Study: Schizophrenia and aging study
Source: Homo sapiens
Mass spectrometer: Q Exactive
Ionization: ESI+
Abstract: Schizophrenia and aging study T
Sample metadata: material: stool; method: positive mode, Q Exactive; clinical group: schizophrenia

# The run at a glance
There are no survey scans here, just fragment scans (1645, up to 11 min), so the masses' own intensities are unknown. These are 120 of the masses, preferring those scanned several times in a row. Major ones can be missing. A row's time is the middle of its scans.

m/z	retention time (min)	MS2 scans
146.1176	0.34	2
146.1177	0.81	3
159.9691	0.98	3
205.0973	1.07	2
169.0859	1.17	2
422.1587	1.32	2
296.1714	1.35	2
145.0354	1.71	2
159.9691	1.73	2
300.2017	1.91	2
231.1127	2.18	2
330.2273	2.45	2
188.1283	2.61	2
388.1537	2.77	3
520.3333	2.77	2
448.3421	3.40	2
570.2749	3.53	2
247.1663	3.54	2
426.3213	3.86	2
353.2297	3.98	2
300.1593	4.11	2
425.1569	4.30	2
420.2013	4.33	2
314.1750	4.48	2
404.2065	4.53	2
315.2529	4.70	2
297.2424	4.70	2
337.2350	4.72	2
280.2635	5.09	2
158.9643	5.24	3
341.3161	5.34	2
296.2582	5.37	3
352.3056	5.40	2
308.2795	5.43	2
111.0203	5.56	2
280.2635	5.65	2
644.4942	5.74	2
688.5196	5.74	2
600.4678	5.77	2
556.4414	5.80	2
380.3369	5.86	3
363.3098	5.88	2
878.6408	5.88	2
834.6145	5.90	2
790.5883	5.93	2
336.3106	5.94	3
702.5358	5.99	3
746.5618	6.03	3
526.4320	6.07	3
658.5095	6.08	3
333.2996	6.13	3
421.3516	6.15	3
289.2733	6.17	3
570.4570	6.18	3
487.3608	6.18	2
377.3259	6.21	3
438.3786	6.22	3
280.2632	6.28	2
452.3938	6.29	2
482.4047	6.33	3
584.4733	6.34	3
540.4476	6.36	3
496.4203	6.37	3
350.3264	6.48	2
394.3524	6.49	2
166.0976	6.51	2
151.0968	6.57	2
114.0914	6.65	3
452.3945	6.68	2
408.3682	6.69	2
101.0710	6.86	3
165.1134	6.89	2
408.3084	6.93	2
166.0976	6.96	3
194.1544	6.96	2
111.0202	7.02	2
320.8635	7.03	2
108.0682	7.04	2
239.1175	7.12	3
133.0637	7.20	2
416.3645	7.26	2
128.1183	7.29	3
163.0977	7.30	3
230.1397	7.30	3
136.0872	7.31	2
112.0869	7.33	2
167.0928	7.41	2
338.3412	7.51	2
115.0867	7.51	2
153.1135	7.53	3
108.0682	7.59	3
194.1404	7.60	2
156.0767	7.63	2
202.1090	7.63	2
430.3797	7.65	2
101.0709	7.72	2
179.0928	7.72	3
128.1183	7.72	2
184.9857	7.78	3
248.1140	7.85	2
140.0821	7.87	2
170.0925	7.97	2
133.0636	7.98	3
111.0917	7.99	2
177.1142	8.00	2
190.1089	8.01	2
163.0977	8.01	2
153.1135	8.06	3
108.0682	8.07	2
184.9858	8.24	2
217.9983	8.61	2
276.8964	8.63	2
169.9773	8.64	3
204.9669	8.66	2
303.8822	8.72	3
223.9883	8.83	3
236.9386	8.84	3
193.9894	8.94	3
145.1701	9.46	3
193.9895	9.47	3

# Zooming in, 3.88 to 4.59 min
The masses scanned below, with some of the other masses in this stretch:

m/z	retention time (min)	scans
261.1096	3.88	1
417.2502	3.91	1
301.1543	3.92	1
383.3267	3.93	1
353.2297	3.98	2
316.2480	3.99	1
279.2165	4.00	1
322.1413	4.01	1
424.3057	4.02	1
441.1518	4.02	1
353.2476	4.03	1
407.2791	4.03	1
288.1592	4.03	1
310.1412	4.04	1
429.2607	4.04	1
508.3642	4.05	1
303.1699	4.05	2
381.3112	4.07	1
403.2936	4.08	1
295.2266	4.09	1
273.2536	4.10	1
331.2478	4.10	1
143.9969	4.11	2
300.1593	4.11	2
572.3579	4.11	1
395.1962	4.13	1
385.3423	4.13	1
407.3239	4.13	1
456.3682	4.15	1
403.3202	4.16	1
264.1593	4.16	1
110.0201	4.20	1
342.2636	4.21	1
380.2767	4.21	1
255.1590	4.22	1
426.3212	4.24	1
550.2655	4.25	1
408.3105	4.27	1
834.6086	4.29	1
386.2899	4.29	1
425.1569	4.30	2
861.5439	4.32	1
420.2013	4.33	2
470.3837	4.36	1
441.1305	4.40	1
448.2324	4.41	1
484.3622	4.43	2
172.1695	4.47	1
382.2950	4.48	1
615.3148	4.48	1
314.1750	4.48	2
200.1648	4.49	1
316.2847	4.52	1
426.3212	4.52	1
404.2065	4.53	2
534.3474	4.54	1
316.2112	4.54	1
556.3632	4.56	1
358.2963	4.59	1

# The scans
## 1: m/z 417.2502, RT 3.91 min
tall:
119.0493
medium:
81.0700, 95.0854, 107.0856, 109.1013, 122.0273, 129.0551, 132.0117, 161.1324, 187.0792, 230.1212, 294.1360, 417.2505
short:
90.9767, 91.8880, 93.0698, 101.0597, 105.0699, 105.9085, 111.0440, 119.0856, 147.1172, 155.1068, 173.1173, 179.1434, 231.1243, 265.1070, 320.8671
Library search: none. No confident formula. Small ions: 173.1173 C9H17O3+, 161.1324 C12H17+, 155.1068 C9H15O2+, 147.1172 C11H15+, 129.0551 C6H9O3+, 119.0856 C9H11+, 111.0440 C6H7O2+, 109.1013 C8H13+, 107.0856 C8H11+, 105.0699 C8H9+, 101.0597 C5H9O2+, 95.0854 C7H11+, 93.0698 C7H9+, 81.0700 C6H9+.

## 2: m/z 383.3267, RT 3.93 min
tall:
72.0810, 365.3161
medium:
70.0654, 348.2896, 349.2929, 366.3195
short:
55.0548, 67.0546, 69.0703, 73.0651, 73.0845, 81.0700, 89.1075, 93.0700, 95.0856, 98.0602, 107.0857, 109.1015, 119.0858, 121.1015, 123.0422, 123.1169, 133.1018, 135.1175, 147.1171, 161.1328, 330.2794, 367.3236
Likely formula C22H42N2O3 ([M+H]+, ion C22H43N2O3+). Confidence 0.96.
Fragment ions: 365.3161 C22H41N2O2+ loss of H2O; 348.2896 C22H38NO2+ loss of H2O + NH3; 95.0856 C7H11+; 81.0700 C6H9+; 72.0810 C4H10N+; 70.0654 C4H8N+; 67.0546 C5H7+

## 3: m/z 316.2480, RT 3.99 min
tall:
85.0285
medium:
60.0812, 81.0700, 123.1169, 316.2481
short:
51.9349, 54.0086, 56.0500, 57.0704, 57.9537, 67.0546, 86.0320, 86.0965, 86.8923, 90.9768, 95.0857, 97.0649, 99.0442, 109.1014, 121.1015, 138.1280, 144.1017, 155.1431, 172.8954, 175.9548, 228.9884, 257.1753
Lipid: CAR 10:0 (C17H33NO4, [M+H]+).
Fragment ions: 316.2481 C17H34NO4+ precursor; 257.1753 C14H25O4+ loss of C3H9N; 155.1431 C10H19O+; 123.1169 C9H15+; 121.1015 C9H13+; 99.0442 C5H7O2+; 97.0649 C6H9O+; 95.0857 C7H11+; 85.0285 C4H5O2+; 81.0700 C6H9+; 67.0546 C5H7+; 60.0812 C3H10N+

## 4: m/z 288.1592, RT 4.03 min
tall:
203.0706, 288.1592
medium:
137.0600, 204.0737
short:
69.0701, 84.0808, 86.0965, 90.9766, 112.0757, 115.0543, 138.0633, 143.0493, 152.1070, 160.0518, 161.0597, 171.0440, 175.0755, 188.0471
Composition C17H22NO3+; not identified further. Confidence 1.00. Class: Phenols.
Fragment ions: 288.1592 C17H22NO3+ precursor; 203.0706 C12H11O3+ loss of C5H11N; 137.0600 C8H9O2+; 112.0757 C6H10NO+

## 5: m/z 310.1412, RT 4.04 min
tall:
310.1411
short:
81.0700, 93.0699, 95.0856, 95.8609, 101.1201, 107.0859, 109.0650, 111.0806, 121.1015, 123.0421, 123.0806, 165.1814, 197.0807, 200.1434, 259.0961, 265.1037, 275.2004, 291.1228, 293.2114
Likely formula C17H21NO3 ([M+Na]+, ion C17H21NNaO3+). Another ion of the same compound would help confirm this. Confidence 0.87.
Fragment ions: 310.1411 C17H21NNaO3+ precursor; 200.1434 C14H18N+; 197.0807 C11H12NNaO+•; 123.0806 C8H11O+; 123.0421 C5H8NaO2+; 121.1015 C9H13+; 111.0806 C7H11O+; 109.0650 C7H9O+; 107.0859 C8H11+; 95.0856 C7H11+; 93.0699 C7H9+; 81.0700 C6H9+

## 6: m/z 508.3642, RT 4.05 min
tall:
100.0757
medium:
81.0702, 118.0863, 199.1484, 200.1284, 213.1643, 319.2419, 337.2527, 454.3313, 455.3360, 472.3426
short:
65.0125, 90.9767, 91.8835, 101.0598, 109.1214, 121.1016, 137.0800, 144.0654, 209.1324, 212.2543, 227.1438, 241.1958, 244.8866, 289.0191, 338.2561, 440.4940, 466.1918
[M+H]+ of C29H49NO6; probably Val-CA, CC(C)C(NC(=O)CCC(C)C1CCC2C3C(O)CC4CC(O)CCC4(C)C3CC(O)C12C)C(=O)O or a near isomer. Confidence 0.90. Class: Steroids and steroid derivatives.
Fragment ions: 472.3426 C29H46NO4+ loss of 2 H2O; 454.3313 C29H44NO3+ loss of 3 H2O; 241.1958 C18H25+; 227.1438 C16H19O+; 213.1643 C16H21+; 209.1324 C16H17+; 200.1284 C10H18NO3+; 199.1484 C15H19+; 144.0654 C6H10NO3+; 137.0800 C5H13O4+; 121.1016 C9H13+; 118.0863 C5H12NO2+; 101.0598 C5H9O2+; 100.0757 C5H10NO+; 81.0702 C6H9+

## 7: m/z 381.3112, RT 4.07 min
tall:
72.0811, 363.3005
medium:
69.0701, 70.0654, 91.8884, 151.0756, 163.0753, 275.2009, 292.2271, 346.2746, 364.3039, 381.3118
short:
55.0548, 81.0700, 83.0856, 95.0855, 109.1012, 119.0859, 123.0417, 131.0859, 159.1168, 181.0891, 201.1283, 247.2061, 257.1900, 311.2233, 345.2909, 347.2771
Likely formula C22H40N2O3 ([M+H]+, ion C22H41N2O3+). Confidence 0.93.
Fragment ions: 381.3118 C22H41N2O3+ precursor; 363.3005 C22H39N2O2+ loss of H2O; 346.2746 C22H36NO2+ loss of H2O + NH3; 345.2909 C22H37N2O+ loss of 2 H2O; 292.2271 C18H30NO2+ loss of C4H11NO; 247.2061 C17H27O+; 201.1283 C14H17O+; 163.0753 C10H11O2+; 159.1168 C12H15+; 151.0756 C9H11O2+; 131.0859 C10H11+; 119.0859 C9H11+; 109.1012 C8H13+; 95.0855 C7H11+; 83.0856 C6H11+; 81.0700 C6H9+; 72.0811 C4H10N+; 70.0654 C4H8N+; 69.0701 C5H9+; 55.0548 C4H7+

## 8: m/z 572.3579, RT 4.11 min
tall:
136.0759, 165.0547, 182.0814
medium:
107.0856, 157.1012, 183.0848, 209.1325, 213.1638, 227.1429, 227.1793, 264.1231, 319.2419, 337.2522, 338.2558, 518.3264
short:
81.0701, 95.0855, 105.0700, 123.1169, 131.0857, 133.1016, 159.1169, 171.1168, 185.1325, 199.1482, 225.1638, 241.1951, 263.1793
C33H49NO7, seen as [M+H]+. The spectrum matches Tyr-CA, C1(O)CC2C(C(O)CC3CC(O)CCC32C)C2CCC(C(C)CCC(=O)NC(Cc3ccc(O)cc3)C(=O)O)C12C (MSI level 2). No standard was run, so an isomer is possible.
Fragment ions: 518.3264 C33H44NO4+ loss of 3 H2O; 337.2522 C24H33O+; 319.2419 C24H31+; 264.1231 C14H18NO4+; 263.1793 C20H23+; 241.1951 C18H25+; 227.1793 C17H23+; 227.1429 C16H19O+; 225.1638 C17H21+; 213.1638 C16H21+; 209.1325 C16H17+; 199.1482 C15H19+; 185.1325 C14H17+; 182.0814 C9H12NO3+; 171.1168 C13H15+; 165.0547 C9H9O3+; 159.1169 C12H15+; 157.1012 C12H13+; 136.0759 C8H10NO+ tyrosine immonium; 133.1016 C10H13+; 131.0857 C10H11+; 107.0856 C8H11+; 105.0700 C8H9+; 95.0855 C7H11+; 81.0701 C6H9+

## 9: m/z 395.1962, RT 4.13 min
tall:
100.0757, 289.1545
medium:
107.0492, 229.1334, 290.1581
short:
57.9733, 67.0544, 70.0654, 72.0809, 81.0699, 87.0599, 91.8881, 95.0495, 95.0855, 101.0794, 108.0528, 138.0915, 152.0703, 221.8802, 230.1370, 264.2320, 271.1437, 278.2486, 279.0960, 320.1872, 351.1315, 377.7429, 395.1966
Likely formula C23H26N2O4 ([M+H]+, ion C23H27N2O4+). Confidence 0.93.
Fragment ions: 395.1966 C23H27N2O4+ precursor; 289.1545 C16H21N2O3+; 229.1334 C14H17N2O+; 107.0492 C7H7O+; 100.0757 C5H10NO+; 72.0809 C4H10N+

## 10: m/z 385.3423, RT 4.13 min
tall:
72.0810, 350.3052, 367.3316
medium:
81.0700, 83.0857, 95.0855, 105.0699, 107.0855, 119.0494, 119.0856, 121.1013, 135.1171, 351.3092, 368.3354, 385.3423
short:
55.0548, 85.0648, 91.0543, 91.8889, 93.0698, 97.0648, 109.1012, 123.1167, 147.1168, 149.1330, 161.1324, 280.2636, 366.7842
Likely formula C22H44N2O3 ([M+H]+, ion C22H45N2O3+). Confidence 0.94.
Fragment ions: 385.3423 C22H45N2O3+ precursor; 367.3316 C22H43N2O2+ loss of H2O; 350.3052 C22H40NO2+ loss of H2O + NH3; 280.2636 C18H34NO+; 161.1324 C12H17+; 149.1330 C11H17+; 147.1168 C11H15+; 135.1171 C10H15+; 123.1167 C9H15+; 121.1013 C9H13+; 119.0856 C9H11+; 119.0494 C8H7O+; 109.1012 C8H13+; 107.0855 C8H11+; 105.0699 C8H9+; 97.0648 C6H9O+; 95.0855 C7H11+; 93.0698 C7H9+; 91.0543 C7H7+; 85.0648 C5H9O+; 83.0857 C6H11+; 81.0700 C6H9+; 72.0810 C4H10N+; 55.0548 C4H7+

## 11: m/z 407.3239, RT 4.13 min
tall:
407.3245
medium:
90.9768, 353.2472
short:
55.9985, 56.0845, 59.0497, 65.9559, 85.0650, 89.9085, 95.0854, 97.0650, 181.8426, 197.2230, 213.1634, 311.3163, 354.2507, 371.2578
Comes out with scan 10, and together they fit one molecule, C22H44N2O3, as [M+H]+ there and [M+Na]+ here. That would make the ion C22H44N2NaO3+.

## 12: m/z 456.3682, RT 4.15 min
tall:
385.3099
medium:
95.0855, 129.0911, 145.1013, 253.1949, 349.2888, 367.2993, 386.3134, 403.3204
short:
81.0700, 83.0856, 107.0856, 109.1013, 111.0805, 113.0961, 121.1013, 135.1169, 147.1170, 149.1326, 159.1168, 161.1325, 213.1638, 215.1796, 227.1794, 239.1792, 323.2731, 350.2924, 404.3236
Tentatively CC(O)C(O)CCC(C)C1CCC2C3C(O)CC4CC(O)CCC4(C)C3CC(O)C12C or a related isomer (C26H46O5, [M+NH4]+). Confidence 0.52. Class: Steroids and steroid derivatives.
Possible structures for C26H46O5 [M+NH4]+ (probability): CC(O)C(O)CCC(C)C1CCC2C3C(O)CC4CC(O)CCC4(C)C3CC(O)C12C (22%); CC(CCC(O)CCO)C1CCC2C3C(O)CC4CC(O)CCC4(C)C3CC(O)C12C (13%); other (65%)
Fragment ions: 403.3204 C26H43O3+ loss of 2 H2O + NH3; 385.3099 C26H41O2+; 367.2993 C26H39O+; 323.2731 C24H35+; 239.1792 C18H23+; 227.1794 C17H23+; 215.1796 C16H23+; 213.1638 C16H21+; 161.1325 C12H17+; 159.1168 C12H15+; 149.1326 C11H17+; 147.1170 C11H15+; 145.1013 C11H13+; 135.1169 C10H15+; 129.0911 C7H13O2+; 121.1013 C9H13+; 113.0961 C7H13O+; 111.0805 C7H11O+; 109.1013 C8H13+; 107.0856 C8H11+; 95.0855 C7H11+; 83.0856 C6H11+; 81.0700 C6H9+

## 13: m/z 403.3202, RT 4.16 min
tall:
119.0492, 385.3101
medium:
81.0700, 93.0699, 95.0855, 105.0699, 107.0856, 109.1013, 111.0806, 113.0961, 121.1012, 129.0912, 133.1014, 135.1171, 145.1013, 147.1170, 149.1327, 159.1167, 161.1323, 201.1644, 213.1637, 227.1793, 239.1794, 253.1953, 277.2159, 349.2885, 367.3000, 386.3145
Comes out with scan 12, and the two masses fit one molecule, C26H46O5, as [M+NH4]+ there and [M+H-2H2O]+ here. That would make the ion C26H43O3+.
Fragment ions: 385.3101 C26H41O2+ loss of H2O; 367.3000 C26H39O+ loss of 2 H2O; 349.2885 C26H37+ loss of 3 H2O; 277.2159 C18H29O2+; 227.1793 C17H23+; 213.1637 C16H21+; 201.1644 C15H21+; 161.1323 C12H17+; 159.1167 C12H15+; 149.1327 C11H17+; 147.1170 C11H15+; 145.1013 C11H13+; 135.1171 C10H15+; 133.1014 C10H13+; 129.0912 C7H13O2+; 121.1012 C9H13+; 119.0492 C8H7O+; 113.0961 C7H13O+; 111.0806 C7H11O+; 109.1013 C8H13+; 107.0856 C8H11+; 105.0699 C8H9+; 95.0855 C7H11+; 93.0699 C7H9+; 81.0700 C6H9+

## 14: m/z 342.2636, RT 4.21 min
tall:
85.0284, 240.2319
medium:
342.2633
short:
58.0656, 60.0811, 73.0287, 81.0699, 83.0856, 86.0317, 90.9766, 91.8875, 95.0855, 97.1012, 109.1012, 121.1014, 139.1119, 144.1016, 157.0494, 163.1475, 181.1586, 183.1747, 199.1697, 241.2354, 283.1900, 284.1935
acylcarnitine; CAR 12:1; C19H35NO4; [M+H]+. Double-bond position and branching are not determined.
Fragment ions: 342.2633 C19H36NO4+ precursor; 283.1900 C16H27O4+ loss of C3H9N; 240.2319 C15H30NO+; 85.0284 C4H5O2+

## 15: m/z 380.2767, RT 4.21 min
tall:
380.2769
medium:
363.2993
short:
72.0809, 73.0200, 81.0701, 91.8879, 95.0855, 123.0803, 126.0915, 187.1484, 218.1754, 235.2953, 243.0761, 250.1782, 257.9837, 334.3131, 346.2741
Composition C20H39NNaO4+; not identified further. Another ion of the same compound would help confirm this.

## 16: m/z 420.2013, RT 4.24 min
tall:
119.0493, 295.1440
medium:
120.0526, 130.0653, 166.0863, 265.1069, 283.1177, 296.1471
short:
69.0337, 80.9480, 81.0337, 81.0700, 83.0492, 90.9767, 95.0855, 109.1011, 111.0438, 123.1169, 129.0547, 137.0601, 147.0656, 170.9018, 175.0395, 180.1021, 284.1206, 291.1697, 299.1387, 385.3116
Ion formula probably C22H30NO7+. Confidence 0.53.
Fragment ions: 283.1177 C14H19O6+; 265.1069 C14H17O5+; 180.1021 C10H14NO2+; 166.0863 C9H12NO2+; 137.0601 C8H9O2+; 130.0653 C9H8N+; 129.0547 C6H9O3+; 119.0493 C8H7O+; 95.0855 C7H11+; 83.0492 C5H7O+; 81.0700 C6H9+; 81.0337 C5H5O+; 69.0337 C4H5O+

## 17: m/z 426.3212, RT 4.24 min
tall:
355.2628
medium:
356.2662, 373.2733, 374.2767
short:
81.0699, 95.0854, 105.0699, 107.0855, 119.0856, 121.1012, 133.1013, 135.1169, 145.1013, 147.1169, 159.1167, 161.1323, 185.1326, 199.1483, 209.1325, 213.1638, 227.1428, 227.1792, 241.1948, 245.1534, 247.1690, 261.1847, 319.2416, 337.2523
Level 2: cholic acid | C24H40O5 | [M+NH4]+ | CC(CCC(=O)O)C1CCC2C3C(O)CC4CC(O)CCC4(C)C3CC(O)C12C.
Fragment ions: 373.2733 C24H37O3+ loss of 2 H2O + NH3; 355.2628 C24H35O2+; 337.2523 C24H33O+; 227.1792 C17H23+; 227.1428 C16H19O+; 213.1638 C16H21+; 209.1325 C16H17+; 199.1483 C15H19+; 185.1326 C14H17+; 161.1323 C12H17+; 159.1167 C12H15+; 147.1169 C11H15+; 145.1013 C11H13+; 135.1169 C10H15+; 133.1013 C10H13+; 121.1012 C9H13+; 119.0856 C9H11+; 107.0855 C8H11+; 105.0699 C8H9+; 95.0854 C7H11+; 81.0699 C6H9+

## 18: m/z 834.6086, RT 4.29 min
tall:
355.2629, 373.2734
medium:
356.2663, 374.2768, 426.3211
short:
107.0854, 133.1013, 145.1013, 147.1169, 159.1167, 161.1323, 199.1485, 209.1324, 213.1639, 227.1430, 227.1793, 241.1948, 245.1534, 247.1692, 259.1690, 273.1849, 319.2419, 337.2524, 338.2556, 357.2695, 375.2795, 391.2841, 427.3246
Appears at about the same time as scan 17, and the two masses fit one molecule, C24H40O5, as [M+NH4]+ there and [2M+NH4]+ here. That would make the ion C48H84NO10+.
Fragment ions: 426.3211 C24H44NO5+; 373.2734 C24H37O3+; 355.2629 C24H35O2+; 337.2524 C24H33O+; 319.2419 C24H31+; 245.1534 C16H21O2+; 213.1639 C16H21+

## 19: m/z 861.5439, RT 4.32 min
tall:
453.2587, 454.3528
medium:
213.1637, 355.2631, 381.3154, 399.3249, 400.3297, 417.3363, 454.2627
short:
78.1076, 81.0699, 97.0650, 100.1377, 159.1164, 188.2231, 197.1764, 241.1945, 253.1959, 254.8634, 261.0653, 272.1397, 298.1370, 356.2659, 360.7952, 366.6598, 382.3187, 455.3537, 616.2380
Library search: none. No confident formula. Small ions: 159.1164 C12H15+, 97.0650 C6H9O+, 81.0699 C6H9+.

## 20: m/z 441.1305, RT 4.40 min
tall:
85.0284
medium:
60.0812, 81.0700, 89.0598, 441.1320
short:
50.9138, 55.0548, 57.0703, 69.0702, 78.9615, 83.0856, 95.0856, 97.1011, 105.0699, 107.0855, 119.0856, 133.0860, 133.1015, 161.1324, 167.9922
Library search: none. No confident formula. Small ions: 161.1324 C12H17+, 133.1015 C10H13+, 133.0860 C6H13O3+, 119.0856 C9H11+, 107.0855 C8H11+, 105.0699 C8H9+, 97.1011 C7H13+, 95.0856 C7H11+, 89.0598 C4H9O2+, 85.0284 C4H5O2+, 83.0856 C6H11+, 81.0700 C6H9+, 69.0702 C5H9+, 60.0812 C3H10N+. Often a marker: 89.0598 (polyethylene glycol unit), 85.0284 (the acylcarnitine marker); isomers are possible.

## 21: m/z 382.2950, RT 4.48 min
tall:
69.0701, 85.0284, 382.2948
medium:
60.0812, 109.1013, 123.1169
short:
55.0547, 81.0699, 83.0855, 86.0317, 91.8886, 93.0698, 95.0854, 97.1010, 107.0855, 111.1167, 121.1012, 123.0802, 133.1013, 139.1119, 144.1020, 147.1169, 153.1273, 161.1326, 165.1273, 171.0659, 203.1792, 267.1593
Composition C22H40NO4+; not identified further. Confidence 1.00.
Fragment ions: 382.2948 C22H40NO4+ precursor; 203.1792 C15H23+; 153.1273 C10H17O+; 147.1169 C11H15+; 144.1020 C7H14NO2+; 133.1013 C10H13+; 123.1169 C9H15+; 121.1012 C9H13+; 111.1167 C8H15+; 109.1013 C8H13+; 97.1010 C7H13+; 95.0854 C7H11+; 85.0284 C4H5O2+; 83.0855 C6H11+; 81.0699 C6H9+; 69.0701 C5H9+; 60.0812 C3H10N+

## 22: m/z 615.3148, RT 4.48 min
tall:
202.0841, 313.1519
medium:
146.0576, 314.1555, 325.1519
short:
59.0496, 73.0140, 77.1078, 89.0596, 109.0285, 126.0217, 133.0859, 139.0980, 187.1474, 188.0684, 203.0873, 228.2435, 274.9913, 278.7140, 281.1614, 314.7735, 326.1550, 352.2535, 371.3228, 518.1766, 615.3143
[M+Na]+ of C33H44N4O6, probably Urobilinogen, CCC1=C(C)C(Cc2[nH]c(Cc3[nH]c(CC4NC(=O)C(C)=C4CC)c(C)c3CCC(=O)O)c(CCC(=O)O)c2C)NC1=O. Confidence 0.71. Class: Tetrapyrroles and derivatives.
Possible structures for C33H44N4O6 [M+Na]+ (probability): Urobilinogen, CCC1=C(C)C(Cc2[nH]c(Cc3[nH]c(CC4NC(=O)C(C)=C4CC)c(C)c3CCC(=O)O)c(CCC(=O)O)c2C)NC1=O (71%); CCC1=C(C)C(Cc2[nH]c(Cc3[nH]c(CC4NC(=O)C(CC)=C4C)c(C)c3CCC(=O)O)c(CCC(=O)O)c2C)NC1=O (8%); other (21%)
Fragment ions: 615.3143 C33H44N4NaO6+ precursor; 325.1519 C17H22N2NaO3+; 313.1519 C16H22N2NaO3+; 228.2435 C13H30N3+; 202.0841 C10H13NNaO2+; 188.0684 C9H11NNaO2+; 146.0576 C7H9NNaO+; 59.0496 C3H7O+

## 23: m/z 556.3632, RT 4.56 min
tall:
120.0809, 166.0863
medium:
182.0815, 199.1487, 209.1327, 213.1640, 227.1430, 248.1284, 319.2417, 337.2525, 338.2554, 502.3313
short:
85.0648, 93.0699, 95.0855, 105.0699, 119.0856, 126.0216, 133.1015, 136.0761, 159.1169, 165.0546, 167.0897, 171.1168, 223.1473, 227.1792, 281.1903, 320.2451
Likely formula C33H49NO6 ([M+H]+, ion C33H50NO6+). Confidence 0.97. Class: Steroids and steroid derivatives.
Possible structures for C33H49NO6 [M+H]+ (probability): Phe-CA, CC(CCC(=O)NC(Cc1ccccc1)C(=O)O)C1CCC2C3C(O)CC4CC(O)CCC4(C)C3CC(O)C12C (26%); Tyr-HDCA, CC(CCC(=O)NC(Cc1ccc(O)cc1)C(=O)O)C1CCC2C3CC(O)C4CC(O)CCC4(C)C3CCC12C (in silico) (12%); other (62%)
Fragment ions: 502.3313 C33H44NO3+ loss of 3 H2O; 337.2525 C24H33O+; 319.2417 C24H31+; 281.1903 C20H25O+; 248.1284 C14H18NO3+; 227.1792 C17H23+; 227.1430 C16H19O+; 223.1473 C17H19+; 213.1640 C16H21+; 209.1327 C16H17+; 199.1487 C15H19+; 182.0815 C9H12NO3+; 171.1168 C13H15+; 166.0863 C9H12NO2+; 165.0546 C9H9O3+; 159.1169 C12H15+; 136.0761 C8H10NO+; 133.1015 C10H13+; 120.0809 C8H10N+; 119.0856 C9H11+; 105.0699 C8H9+; 95.0855 C7H11+; 93.0699 C7H9+; 85.0648 C5H9O+

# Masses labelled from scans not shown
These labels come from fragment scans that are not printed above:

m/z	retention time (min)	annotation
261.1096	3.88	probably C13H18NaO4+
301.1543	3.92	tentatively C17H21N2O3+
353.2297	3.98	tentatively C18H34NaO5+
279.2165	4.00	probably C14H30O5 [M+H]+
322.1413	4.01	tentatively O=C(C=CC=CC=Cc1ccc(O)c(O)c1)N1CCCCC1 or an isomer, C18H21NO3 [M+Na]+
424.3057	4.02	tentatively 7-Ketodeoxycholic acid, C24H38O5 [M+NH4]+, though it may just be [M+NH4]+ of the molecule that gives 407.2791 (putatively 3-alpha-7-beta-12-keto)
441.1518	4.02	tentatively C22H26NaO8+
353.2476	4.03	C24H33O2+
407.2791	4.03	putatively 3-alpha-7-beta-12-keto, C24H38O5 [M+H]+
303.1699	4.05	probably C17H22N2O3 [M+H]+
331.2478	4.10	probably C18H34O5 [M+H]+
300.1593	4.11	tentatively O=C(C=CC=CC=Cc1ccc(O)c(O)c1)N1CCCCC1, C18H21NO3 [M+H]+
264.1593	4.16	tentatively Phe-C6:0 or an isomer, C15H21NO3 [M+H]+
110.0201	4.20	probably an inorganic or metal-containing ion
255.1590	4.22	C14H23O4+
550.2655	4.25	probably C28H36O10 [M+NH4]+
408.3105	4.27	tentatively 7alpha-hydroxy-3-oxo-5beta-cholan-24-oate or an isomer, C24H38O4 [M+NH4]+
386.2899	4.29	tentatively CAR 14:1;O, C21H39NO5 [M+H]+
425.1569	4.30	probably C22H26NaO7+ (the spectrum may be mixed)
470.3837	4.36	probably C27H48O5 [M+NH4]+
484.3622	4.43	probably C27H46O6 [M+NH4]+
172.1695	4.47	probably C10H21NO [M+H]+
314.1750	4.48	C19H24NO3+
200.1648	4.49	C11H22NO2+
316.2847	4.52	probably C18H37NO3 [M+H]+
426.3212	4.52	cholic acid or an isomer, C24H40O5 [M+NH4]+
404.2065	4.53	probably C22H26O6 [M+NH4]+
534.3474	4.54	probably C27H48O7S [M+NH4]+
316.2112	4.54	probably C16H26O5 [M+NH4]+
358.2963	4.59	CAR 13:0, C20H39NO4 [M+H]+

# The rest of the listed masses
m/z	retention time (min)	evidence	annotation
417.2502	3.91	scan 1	not assigned
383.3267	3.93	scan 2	probably C22H42N2O3 [M+H]+
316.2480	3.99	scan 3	CAR 10:0, C17H33NO4 [M+H]+
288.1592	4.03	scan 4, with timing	probably [M+H]+ of the molecule that gives 310.1412 (C17H21NO3)
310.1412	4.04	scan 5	probably C17H21NO3 [M+Na]+
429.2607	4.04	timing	probably [M+Na]+ of the molecule that gives 407.2791 (putatively 3-alpha-7-beta-12-keto)
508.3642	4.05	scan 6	likely Val-CA or an isomer, C29H49NO6 [M+H]+
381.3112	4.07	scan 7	probably C22H40N2O3 [M+H]+
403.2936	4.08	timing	probably [M+Na]+ of the molecule that gives 381.3112 (C22H40N2O3)
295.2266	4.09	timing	probably [M+H-2H2O]+ of the molecule that gives 331.2478 (C18H34O5)
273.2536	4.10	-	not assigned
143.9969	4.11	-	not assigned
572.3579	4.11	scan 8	putatively Tyr-CA, C33H49NO7 [M+H]+
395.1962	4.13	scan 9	probably C23H26N2O4 [M+H]+
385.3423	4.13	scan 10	probably C22H44N2O3 [M+H]+
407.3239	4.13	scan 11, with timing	probably [M+Na]+ of the molecule that gives 385.3423 (C22H44N2O3)
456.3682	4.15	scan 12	tentatively CC(O)C(O)CCC(C)C1CCC2C3C(O)CC4CC(O)CCC4(C)C3CC(O)C12C or an isomer, C26H46O5 [M+NH4]+
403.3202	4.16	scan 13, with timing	probably [M+H-2H2O]+ of the molecule that gives 456.3682 (C26H46O5)
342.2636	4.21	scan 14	CAR 12:1, C19H35NO4 [M+H]+
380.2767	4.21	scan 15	probably C20H39NNaO4+
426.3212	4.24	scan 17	putatively cholic acid, C24H40O5 [M+NH4]+
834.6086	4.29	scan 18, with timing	probably [2M+NH4]+ of the molecule that gives 426.3212 (putatively cholic acid)
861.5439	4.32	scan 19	not assigned
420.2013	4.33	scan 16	tentatively C22H30NO7+
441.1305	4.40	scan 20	not assigned
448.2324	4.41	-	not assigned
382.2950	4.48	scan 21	C22H40NO4+
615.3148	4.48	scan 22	likely Urobilinogen, C33H44N4O6 [M+Na]+
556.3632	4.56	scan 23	probably C33H49NO6 [M+H]+

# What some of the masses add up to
- At 4.03 min, 2 masses probably come from one molecule, putatively 3-alpha-7-beta-12-keto (C24H38O5): 407.2791 [M+H]+ and 429.2607 [M+Na]+.
- At 4.04 min, 2 masses probably come from one molecule, C17H21NO3: 310.1412 [M+Na]+ and 288.1592 [M+H]+.
- At 4.07 min, 2 masses probably come from one molecule, C22H40N2O3: 381.3112 [M+H]+ and 403.2936 [M+Na]+.
- At 4.10 min, 2 masses probably come from one molecule, C18H34O5: 331.2478 [M+H]+ and 295.2266 [M+H-2H2O]+.
- At 4.13 min, 2 masses probably come from one molecule, C22H44N2O3: 385.3423 [M+H]+ and 407.3239 [M+Na]+.
- At 4.15 min, 2 masses probably come from one molecule, tentatively CC(O)C(O)CCC(C)C1CCC2C3C(O)CC4CC(O)CCC4(C)C3CC(O)C12C or an isomer (C26H46O5): 456.3682 [M+NH4]+ and 403.3202 [M+H-2H2O]+.
- At 4.24 min, 2 masses probably come from one molecule, putatively cholic acid (C24H40O5): 426.3212 [M+NH4]+ and 834.6086 [2M+NH4]+.